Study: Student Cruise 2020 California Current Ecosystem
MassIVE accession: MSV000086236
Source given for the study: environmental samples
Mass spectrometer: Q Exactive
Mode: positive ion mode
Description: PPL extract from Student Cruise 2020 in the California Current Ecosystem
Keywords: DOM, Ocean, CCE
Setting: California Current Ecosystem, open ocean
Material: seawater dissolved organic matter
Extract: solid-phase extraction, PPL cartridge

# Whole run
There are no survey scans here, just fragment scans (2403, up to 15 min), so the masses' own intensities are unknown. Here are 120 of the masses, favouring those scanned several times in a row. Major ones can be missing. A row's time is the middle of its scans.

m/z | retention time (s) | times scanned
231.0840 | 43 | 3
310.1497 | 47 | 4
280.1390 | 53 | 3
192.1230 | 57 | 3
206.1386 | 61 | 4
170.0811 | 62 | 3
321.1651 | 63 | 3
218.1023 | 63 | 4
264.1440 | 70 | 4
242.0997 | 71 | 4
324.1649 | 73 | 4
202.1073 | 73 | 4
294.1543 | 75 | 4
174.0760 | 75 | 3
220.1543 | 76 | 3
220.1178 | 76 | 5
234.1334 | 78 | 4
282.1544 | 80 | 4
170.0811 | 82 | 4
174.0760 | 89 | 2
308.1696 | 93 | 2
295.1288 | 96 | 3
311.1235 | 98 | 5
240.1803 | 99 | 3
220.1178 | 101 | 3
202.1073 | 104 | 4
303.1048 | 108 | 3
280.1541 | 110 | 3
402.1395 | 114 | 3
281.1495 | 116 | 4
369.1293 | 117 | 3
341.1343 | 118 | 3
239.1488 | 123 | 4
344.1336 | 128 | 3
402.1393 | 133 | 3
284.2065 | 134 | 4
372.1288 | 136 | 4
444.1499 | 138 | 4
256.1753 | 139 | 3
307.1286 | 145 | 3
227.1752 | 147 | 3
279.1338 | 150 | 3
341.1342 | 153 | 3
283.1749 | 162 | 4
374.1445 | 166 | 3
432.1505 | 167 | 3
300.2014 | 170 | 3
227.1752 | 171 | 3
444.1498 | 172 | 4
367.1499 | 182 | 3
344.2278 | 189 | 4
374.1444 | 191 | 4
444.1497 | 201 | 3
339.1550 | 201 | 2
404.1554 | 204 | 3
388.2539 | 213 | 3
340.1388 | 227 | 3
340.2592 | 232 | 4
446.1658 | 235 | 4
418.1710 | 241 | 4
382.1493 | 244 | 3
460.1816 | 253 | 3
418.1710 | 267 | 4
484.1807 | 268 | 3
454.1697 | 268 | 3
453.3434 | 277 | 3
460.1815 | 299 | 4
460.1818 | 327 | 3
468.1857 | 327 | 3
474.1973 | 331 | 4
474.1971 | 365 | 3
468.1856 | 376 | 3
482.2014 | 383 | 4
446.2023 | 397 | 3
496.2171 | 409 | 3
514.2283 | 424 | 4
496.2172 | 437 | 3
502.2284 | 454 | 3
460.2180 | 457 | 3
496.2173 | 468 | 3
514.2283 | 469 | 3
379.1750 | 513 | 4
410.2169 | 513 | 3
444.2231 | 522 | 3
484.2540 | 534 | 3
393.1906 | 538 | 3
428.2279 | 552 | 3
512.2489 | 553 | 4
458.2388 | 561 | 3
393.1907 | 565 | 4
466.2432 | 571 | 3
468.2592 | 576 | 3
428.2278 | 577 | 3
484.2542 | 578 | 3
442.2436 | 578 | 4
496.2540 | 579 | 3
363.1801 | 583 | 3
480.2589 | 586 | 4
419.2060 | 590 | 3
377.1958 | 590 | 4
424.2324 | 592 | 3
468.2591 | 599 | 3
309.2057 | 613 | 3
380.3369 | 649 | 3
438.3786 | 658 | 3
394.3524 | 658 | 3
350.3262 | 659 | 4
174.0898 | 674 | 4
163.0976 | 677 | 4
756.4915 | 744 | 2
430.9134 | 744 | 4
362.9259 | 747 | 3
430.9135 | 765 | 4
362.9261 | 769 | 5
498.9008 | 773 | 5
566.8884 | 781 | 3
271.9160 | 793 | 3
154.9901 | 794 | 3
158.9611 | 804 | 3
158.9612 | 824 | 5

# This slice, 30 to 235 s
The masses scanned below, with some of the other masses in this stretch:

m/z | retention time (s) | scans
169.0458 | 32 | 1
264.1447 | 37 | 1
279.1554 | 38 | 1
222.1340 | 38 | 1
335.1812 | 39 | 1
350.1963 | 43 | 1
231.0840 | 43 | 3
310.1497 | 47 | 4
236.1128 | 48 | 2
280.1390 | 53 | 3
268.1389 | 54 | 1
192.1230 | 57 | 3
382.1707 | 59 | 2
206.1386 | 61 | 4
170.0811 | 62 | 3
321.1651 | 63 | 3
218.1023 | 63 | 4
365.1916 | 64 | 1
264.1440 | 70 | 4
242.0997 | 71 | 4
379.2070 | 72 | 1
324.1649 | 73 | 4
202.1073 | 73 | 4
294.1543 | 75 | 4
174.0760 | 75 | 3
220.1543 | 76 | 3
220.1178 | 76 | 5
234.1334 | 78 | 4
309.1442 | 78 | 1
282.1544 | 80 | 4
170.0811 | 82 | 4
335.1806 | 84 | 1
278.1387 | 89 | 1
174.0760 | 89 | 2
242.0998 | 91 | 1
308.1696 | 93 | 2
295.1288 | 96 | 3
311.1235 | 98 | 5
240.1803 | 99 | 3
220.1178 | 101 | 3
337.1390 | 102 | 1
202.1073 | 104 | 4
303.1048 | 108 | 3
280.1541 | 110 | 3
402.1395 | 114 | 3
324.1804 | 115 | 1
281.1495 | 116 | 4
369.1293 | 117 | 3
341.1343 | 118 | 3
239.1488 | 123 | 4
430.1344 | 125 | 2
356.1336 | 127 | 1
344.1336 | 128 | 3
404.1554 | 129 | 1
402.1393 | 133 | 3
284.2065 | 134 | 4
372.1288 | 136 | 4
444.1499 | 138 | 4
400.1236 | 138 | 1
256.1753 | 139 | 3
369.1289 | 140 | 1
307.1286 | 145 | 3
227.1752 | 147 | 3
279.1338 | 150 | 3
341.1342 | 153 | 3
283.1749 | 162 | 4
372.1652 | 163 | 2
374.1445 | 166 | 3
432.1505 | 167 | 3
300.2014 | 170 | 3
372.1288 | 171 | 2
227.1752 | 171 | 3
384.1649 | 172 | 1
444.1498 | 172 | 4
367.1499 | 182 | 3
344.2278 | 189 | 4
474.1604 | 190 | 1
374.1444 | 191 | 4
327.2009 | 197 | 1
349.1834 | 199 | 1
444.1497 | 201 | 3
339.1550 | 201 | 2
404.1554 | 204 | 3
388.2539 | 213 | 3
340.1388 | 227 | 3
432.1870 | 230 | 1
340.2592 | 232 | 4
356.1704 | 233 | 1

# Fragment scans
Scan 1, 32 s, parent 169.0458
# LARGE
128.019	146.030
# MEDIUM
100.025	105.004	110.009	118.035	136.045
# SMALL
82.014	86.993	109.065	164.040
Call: Probably not a sample metabolite as such: magnesium adduct ion, MgC5H9N2O3+.

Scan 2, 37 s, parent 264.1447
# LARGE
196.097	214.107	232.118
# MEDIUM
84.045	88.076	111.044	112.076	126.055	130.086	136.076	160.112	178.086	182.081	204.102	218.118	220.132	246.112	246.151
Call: Ion formula probably C11H22NO6+. A better scan would help confirm this.
Peak formulas, by exact mass:
  232.118 C10H18NO5+
  214.107 C10H16NO4+
  196.097 C10H14NO3+
  182.081 C9H12NO3+
  178.086 C10H12NO2+
  136.076 C8H10NO+
  130.086 C6H12NO2+
  126.055 C6H8NO2+
  112.076 C6H10NO+
  111.044 C6H7O2+
  88.076 C4H10NO+
  84.045 C4H6NO+

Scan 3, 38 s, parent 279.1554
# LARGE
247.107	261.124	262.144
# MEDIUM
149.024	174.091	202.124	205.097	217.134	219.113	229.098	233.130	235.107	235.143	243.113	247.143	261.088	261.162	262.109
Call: Unknown.

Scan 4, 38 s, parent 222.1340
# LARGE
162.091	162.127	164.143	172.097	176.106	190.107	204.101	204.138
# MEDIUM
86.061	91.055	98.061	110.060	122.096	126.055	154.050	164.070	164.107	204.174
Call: Losses from the precursor: CH4O to 190.107. Small ions: 86.061 C4H8NO+.

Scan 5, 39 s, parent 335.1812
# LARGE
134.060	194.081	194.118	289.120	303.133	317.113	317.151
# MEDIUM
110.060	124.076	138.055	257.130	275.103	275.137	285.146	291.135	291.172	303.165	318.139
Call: Ion formula probably C14H27N2O7+. Another ion of the same compound would help confirm this.

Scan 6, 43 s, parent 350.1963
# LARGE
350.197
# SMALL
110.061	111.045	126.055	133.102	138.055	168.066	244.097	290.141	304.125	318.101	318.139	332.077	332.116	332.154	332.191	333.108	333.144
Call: Ion formula probably C19H28NO5+. A better scan would help confirm this.

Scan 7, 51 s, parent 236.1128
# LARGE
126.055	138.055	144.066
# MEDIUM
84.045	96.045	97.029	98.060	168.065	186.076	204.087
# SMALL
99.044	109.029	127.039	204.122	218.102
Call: [M+H]+ of C9H17NO6; probably Methyl 2-acetamido-2-deoxy-glucopyranoside, COC1OC(CO)C(O)C(O)C1NC(C)=O or a near isomer. Class: Organooxygen compounds.
Peak formulas, by exact mass:
  204.087 C8H14NO5+
  186.076 C8H12NO4+
  168.065 C8H10NO3+
  144.066 C6H10NO3+
  138.055 C7H8NO2+
  126.055 C6H8NO2+
  98.060 C5H8NO+
  97.029 C5H5O2+
  96.045 C5H6NO+
  84.045 C4H6NO+

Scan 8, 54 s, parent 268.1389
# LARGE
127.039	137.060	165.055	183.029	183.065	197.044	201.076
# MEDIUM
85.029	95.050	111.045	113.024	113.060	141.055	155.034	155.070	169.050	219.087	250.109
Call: Ion formula probably C10H22NO7+. Another ion of the same compound would help confirm this.
Peak formulas, by exact mass:
  219.087 C9H15O6+
  201.076 C9H13O5+
  183.065 C9H11O4+
  169.050 C8H9O4+
  165.055 C9H9O3+
  155.070 C8H11O3+
  155.034 C7H7O4+
  141.055 C7H9O3+
  137.060 C8H9O2+
  127.039 C6H7O3+
  113.060 C6H9O2+
  113.024 C5H5O3+
  111.045 C6H7O2+
  95.050 C6H7O+
  85.029 C4H5O2+

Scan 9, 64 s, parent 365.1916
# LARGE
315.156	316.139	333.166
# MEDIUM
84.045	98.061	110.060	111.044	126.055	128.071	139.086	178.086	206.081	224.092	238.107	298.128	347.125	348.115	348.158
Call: Ion formula probably C15H29N2O8+.
Peak formulas, by exact mass:
  333.166 C14H25N2O7+
  316.139 C14H22NO7+
  315.156 C14H23N2O6+
  298.128 C14H20NO6+
  238.107 C12H16NO4+
  178.086 C10H12NO2+
  139.086 C7H11N2O+
  128.071 C6H10NO2+
  126.055 C6H8NO2+
  111.044 C6H7O2+
  110.060 C6H8NO+
  98.061 C5H8NO+
  84.045 C4H6NO+

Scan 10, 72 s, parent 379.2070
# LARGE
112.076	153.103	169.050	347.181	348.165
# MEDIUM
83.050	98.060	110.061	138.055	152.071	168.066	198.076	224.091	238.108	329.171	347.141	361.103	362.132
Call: Losses from the precursor: CH5N to 348.165, CH4O to 347.181. Small ions: 153.103 C8H13N2O+, 152.071 C8H10NO2+, 112.076 C6H10NO+, 110.061 C6H8NO+, 98.060 C5H8NO+, 83.050 C5H7O+.

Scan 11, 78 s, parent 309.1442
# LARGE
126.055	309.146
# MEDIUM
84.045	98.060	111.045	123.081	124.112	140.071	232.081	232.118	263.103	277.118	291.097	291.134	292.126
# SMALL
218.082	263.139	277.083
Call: Ion formula probably C15H21N2O5+.
Peak formulas, by exact mass:
  309.146 C15H21N2O5+ (precursor)
  291.134 C15H19N2O4+
  277.118 C14H17N2O4+
  263.139 C14H19N2O3+
  263.103 C13H15N2O4+
  232.118 C10H18NO5+
  218.082 C12H12NO3+
  140.071 C7H10NO2+
  126.055 C6H8NO2+
  124.112 C8H14N+
  123.081 C8H11O+
  111.045 C6H7O2+
  98.060 C5H8NO+
  84.045 C4H6NO+

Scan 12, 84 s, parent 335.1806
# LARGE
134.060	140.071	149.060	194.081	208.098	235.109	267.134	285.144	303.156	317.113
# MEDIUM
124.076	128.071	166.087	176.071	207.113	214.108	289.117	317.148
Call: Ion formula probably C14H27N2O7+. Another ion of the same compound would help confirm this.
Peak formulas, by exact mass:
  317.148 C14H23NO7+•
  303.156 C13H23N2O6+
  289.117 C12H19NO7+•
  285.144 C13H21N2O5+
  267.134 C13H19N2O4+
  235.109 C12H15N2O3+
  214.108 C10H16NO4+
  208.098 C11H14NO3+
  207.113 C11H15N2O2+
  176.071 C10H10NO2+
  166.087 C9H12NO2+
  149.060 C9H9O2+
  140.071 C7H10NO2+
  134.060 C8H8NO+
  128.071 C6H10NO2+
  124.076 C7H10NO+

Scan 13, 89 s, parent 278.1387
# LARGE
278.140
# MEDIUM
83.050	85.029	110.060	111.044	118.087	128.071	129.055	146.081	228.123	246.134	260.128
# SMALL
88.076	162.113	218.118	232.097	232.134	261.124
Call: Composition C15H20NO4+; not identified further.
Peak formulas, by exact mass:
  278.140 C15H20NO4+ (precursor)
  260.128 C15H18NO3+
  232.134 C14H18NO2+
  232.097 C13H14NO3+
  228.123 C11H18NO4+
  218.118 C13H16NO2+
  162.113 C7H16NO3+
  146.081 C6H12NO3+
  129.055 C6H9O3+
  128.071 C6H10NO2+
  118.087 C5H12NO2+
  111.044 C6H7O2+
  110.060 C6H8NO+
  88.076 C4H10NO+
  85.029 C4H5O2+
  83.050 C5H7O+

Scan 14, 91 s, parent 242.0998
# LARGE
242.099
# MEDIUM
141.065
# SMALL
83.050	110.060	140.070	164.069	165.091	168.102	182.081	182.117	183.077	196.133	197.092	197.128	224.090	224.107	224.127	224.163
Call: Ion formula probably C9H17NNaO5+. A better scan would help confirm this.
Peak formulas, by exact mass:
  242.099 C9H17NNaO5+ (precursor)
  224.090 C9H15NNaO4+
  182.081 C9H12NO3+
  168.102 C9H14NO2+
  164.069 C7H11NNaO2+
  140.070 C7H10NO2+
  110.060 C6H8NO+
  83.050 C5H7O+

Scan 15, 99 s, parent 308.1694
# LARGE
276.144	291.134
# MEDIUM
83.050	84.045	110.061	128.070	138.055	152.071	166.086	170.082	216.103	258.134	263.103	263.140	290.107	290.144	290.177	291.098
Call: Ion formula probably C13H26NO7+. A better scan would help confirm this.
Peak formulas, by exact mass:
  276.144 C12H22NO6+
  258.134 C12H20NO5+
  166.086 C9H12NO2+
  152.071 C8H10NO2+
  138.055 C7H8NO2+
  128.070 C6H10NO2+
  110.061 C6H8NO+
  84.045 C4H6NO+
  83.050 C5H7O+

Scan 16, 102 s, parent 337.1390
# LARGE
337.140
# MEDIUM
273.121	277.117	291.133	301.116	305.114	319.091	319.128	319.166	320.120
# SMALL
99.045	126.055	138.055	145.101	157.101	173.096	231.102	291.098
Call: Ion formula probably C16H21N2O6+.
Peak formulas, by exact mass:
  337.140 C16H21N2O6+ (precursor)
  319.128 C16H19N2O5+
  305.114 C15H17N2O5+
  291.133 C15H19N2O4+
  291.098 C14H15N2O5+
  273.121 C12H19NO6+•
  231.102 C14H15O3+
  173.096 C12H13O+
  157.101 C12H13+
  145.101 C11H13+
  138.055 C7H8NO2+
  126.055 C6H8NO2+
  99.045 C5H7O2+

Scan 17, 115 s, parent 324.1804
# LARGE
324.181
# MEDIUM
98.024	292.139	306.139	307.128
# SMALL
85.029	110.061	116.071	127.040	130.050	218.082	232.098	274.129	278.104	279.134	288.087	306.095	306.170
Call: Ion formula probably C17H26NO5+. A better scan would help confirm this.

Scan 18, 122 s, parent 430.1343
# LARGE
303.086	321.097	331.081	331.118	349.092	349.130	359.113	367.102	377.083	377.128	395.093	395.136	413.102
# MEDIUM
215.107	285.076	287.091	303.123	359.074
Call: Likely formula C18H20O11 ([M+NH4]+, ion C18H24NO11+).
Peak formulas, by exact mass:
  367.102 C17H19O9+
  349.092 C17H17O8+
  331.081 C17H15O7+
  321.097 C16H17O7+
  303.123 C17H19O5+
  303.086 C16H15O6+
  287.091 C16H15O5+
  285.076 C16H13O5+
  215.107 C14H15O2+

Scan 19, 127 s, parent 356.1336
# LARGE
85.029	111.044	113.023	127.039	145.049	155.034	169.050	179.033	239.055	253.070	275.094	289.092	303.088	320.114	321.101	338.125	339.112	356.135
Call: Composition C16H22NO8+; not identified further.
Peak formulas, by exact mass:
  356.135 C16H22NO8+ (precursor)
  338.125 C16H20NO7+
  320.114 C16H18NO6+
  303.088 C16H15O6+
  289.092 C12H17O8+
  253.070 C12H13O6+
  239.055 C11H11O6+
  179.033 C9H7O4+
  169.050 C8H9O4+
  155.034 C7H7O4+
  145.049 C6H9O4+
  127.039 C6H7O3+
  113.023 C5H5O3+
  111.044 C6H7O2+
  85.029 C4H5O2+

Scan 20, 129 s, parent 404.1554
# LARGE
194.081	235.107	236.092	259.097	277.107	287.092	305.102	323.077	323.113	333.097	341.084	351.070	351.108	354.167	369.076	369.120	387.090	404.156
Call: Ion formula probably C17H26NO10+. Another ion of the same compound would help confirm this.
Peak formulas, by exact mass:
  404.156 C17H26NO10+ (precursor)
  369.120 C17H21O9+
  351.108 C17H19O8+
  333.097 C17H17O7+
  323.113 C16H19O7+
  323.077 C15H15O8+
  305.102 C16H17O6+
  287.092 C16H15O5+
  277.107 C15H17O5+
  259.097 C15H15O4+
  236.092 C12H14NO4+
  194.081 C10H12NO3+

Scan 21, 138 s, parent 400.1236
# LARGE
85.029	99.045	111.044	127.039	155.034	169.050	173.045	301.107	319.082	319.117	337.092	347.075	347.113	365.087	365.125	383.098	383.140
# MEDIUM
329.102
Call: Ion formula probably C17H22NO10+.
Peak formulas, by exact mass:
  383.098 C17H19O10+
  365.087 C17H17O9+
  347.075 C17H15O8+
  337.092 C16H17O8+
  319.082 C16H15O7+
  173.045 C7H9O5+
  169.050 C8H9O4+
  155.034 C7H7O4+
  127.039 C6H7O3+
  111.044 C6H7O2+
  99.045 C5H7O2+
  85.029 C4H5O2+

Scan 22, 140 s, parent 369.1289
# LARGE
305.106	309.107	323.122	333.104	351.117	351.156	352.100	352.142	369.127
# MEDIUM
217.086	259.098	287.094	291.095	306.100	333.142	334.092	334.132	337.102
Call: Composition C16H21N2O8+; not identified further. A better scan would help confirm this.

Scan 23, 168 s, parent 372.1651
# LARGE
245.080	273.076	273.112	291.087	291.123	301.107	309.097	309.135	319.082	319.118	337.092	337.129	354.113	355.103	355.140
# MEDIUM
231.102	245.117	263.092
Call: Likely formula C17H22O8 ([M+NH4]+, ion C17H26NO8+).
Peak formulas, by exact mass:
  355.140 C17H23O8+
  337.129 C17H21O7+
  319.118 C17H19O6+
  309.135 C16H21O6+
  309.097 C15H17O7+
  301.107 C17H17O5+
  291.123 C16H19O5+
  291.087 C15H15O6+
  273.112 C16H17O4+
  273.076 C15H13O5+
  263.092 C14H15O5+
  245.117 C15H17O3+
  245.080 C14H13O4+
  231.102 C14H15O3+

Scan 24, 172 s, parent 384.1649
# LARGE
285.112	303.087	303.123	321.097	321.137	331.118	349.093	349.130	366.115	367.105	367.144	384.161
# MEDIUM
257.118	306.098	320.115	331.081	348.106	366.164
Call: Unassigned.

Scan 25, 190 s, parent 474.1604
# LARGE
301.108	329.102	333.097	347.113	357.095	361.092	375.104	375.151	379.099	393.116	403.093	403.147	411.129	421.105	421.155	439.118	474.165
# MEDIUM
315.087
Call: Composition C20H28NO12+; not identified further.
Peak formulas, by exact mass:
  474.165 C20H28NO12+ (precursor)
  411.129 C19H23O10+
  403.147 C17H25NO10+•
  361.092 C18H17O8+
  347.113 C18H19O7+
  333.097 C17H17O7+
  329.102 C18H17O6+
  315.087 C17H15O6+
  301.108 C17H17O5+

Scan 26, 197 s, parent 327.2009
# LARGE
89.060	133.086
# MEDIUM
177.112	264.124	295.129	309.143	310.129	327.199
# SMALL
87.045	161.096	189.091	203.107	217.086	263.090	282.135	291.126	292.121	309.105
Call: Tentatively heptaethylene glycol, OCCOCCOCCOCCOCCOCCOCCO or a related isomer (C14H30O8, [M+H]+).
Peak formulas, by exact mass:
  327.199 C14H31O8+ (precursor)
  177.112 C8H17O4+
  133.086 C6H13O3+
  89.060 C4H9O2+
Ranked candidates for C14H30O8 [M+H]+:
  heptaethylene glycol, OCCOCCOCCOCCOCCOCCOCCO: 14%
  none of these: 86%

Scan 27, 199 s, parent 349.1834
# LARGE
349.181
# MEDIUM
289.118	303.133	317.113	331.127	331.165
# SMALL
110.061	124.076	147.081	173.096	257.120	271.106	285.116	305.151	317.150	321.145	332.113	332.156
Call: Elutes with scan 26, and the two masses fit one molecule, C14H30O8, as [M+H]+ there and [M+Na]+ here. From this scan alone: Small ions: 124.076 C7H10NO+, 110.061 C6H8NO+.

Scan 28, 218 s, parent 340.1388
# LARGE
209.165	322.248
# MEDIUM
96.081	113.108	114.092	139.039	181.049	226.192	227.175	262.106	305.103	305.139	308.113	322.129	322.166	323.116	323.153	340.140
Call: Composition C16H22NO7+; not identified further. A better scan would help confirm this.

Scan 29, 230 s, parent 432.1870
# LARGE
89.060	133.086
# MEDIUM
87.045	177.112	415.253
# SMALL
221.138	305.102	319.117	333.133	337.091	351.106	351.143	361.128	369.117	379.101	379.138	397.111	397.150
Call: Ion formula probably C19H30NO10+.
Peak formulas, by exact mass:
  379.138 C19H23O8+
  177.112 C8H17O4+
  133.086 C6H13O3+
  89.060 C4H9O2+
  87.045 C4H7O2+

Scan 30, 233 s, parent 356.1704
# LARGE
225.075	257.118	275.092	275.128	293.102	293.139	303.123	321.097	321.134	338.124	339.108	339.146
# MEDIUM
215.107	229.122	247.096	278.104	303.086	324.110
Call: Losses from the precursor: H2O + NH3 to 321.134.

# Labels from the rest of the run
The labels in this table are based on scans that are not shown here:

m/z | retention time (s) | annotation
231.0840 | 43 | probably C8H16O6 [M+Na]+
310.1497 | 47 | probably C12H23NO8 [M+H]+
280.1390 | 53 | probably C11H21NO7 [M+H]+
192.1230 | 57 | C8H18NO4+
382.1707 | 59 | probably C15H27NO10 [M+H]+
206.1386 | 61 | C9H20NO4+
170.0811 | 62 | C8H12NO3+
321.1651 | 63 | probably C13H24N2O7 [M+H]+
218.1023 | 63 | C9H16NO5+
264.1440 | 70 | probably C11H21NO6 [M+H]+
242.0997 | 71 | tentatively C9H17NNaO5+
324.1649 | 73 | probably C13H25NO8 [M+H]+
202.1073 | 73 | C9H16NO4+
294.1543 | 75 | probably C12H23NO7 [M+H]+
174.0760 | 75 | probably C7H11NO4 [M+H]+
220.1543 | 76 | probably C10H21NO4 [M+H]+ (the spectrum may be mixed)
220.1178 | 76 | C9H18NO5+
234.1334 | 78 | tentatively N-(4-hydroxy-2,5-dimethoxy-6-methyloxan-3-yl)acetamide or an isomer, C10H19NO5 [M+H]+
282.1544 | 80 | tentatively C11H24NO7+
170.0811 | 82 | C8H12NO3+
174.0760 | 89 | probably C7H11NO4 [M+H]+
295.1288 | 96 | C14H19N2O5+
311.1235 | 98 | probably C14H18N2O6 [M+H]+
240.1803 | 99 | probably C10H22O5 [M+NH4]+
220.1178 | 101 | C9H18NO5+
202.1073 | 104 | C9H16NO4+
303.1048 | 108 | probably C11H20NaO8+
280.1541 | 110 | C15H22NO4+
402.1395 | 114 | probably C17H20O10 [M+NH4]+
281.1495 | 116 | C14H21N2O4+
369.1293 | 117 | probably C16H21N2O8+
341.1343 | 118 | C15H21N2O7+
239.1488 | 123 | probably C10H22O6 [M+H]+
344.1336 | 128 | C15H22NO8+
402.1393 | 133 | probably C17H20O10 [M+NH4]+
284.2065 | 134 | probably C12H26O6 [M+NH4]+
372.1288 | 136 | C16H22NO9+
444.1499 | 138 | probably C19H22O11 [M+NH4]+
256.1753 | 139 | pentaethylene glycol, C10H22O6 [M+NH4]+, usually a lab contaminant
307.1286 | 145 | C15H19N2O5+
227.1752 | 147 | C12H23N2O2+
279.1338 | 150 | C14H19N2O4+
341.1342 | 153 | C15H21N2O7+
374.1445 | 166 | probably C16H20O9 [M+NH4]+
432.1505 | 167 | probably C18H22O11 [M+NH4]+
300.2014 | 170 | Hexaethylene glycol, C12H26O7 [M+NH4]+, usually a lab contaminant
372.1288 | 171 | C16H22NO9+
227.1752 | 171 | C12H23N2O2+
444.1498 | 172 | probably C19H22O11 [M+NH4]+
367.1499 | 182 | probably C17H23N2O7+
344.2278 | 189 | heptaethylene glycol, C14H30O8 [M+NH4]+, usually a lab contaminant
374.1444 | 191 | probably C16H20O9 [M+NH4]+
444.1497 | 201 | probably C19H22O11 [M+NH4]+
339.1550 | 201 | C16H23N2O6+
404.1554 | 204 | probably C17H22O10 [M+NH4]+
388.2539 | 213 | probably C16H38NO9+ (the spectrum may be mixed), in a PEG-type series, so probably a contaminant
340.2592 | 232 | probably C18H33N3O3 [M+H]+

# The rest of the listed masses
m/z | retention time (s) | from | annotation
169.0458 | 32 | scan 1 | probably a magnesium adduct ion
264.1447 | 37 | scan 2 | tentatively C11H22NO6+
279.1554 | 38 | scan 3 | not assigned
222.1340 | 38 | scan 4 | not assigned
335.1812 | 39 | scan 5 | tentatively C14H27N2O7+
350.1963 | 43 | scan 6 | tentatively C19H28NO5+
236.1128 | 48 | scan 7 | likely Methyl 2-acetamido-2-deoxy-glucopyranoside or an isomer, C9H17NO6 [M+H]+
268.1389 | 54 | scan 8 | tentatively C10H22NO7+
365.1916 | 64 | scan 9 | tentatively C15H29N2O8+
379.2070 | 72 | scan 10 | not assigned
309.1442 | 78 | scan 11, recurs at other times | tentatively C15H21N2O5+ (perhaps background, or a peak's tail)
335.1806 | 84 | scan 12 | tentatively C14H27N2O7+
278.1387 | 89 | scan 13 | C15H20NO4+
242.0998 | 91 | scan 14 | tentatively C9H17NNaO5+
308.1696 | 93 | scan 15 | tentatively C13H26NO7+
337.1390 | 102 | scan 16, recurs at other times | tentatively C16H21N2O6+ (perhaps background, or a peak's tail)
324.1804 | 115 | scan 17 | tentatively C17H26NO5+
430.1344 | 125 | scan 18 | probably C18H20O11 [M+NH4]+
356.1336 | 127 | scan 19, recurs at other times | C16H22NO8+ (perhaps background, or a peak's tail)
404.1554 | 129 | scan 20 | tentatively C17H26NO10+
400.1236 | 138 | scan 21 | tentatively C17H22NO10+
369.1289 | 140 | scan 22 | probably C16H21N2O8+
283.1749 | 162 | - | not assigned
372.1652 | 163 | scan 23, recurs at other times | probably C17H22O8 [M+NH4]+ (perhaps background, or a peak's tail)
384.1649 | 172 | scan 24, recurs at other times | not assigned (perhaps background, or a peak's tail)
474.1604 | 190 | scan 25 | C20H28NO12+
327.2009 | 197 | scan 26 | tentatively heptaethylene glycol or an isomer, C14H30O8 [M+H]+, usually a lab contaminant
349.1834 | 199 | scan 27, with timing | probably [M+Na]+ of the molecule that gives 327.2009 (tentatively heptaethylene glycol or an isomer), usually a lab contaminant
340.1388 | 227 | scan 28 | probably C16H22NO7+
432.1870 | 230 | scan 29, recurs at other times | tentatively C19H30NO10+ (perhaps background, or a peak's tail)
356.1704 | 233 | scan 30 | not assigned

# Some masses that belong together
- At 197 s, 2 masses probably come from one molecule, tentatively heptaethylene glycol or an isomer (C14H30O8), usually a lab contaminant: 327.2009 [M+H]+ and 349.1834 [M+Na]+.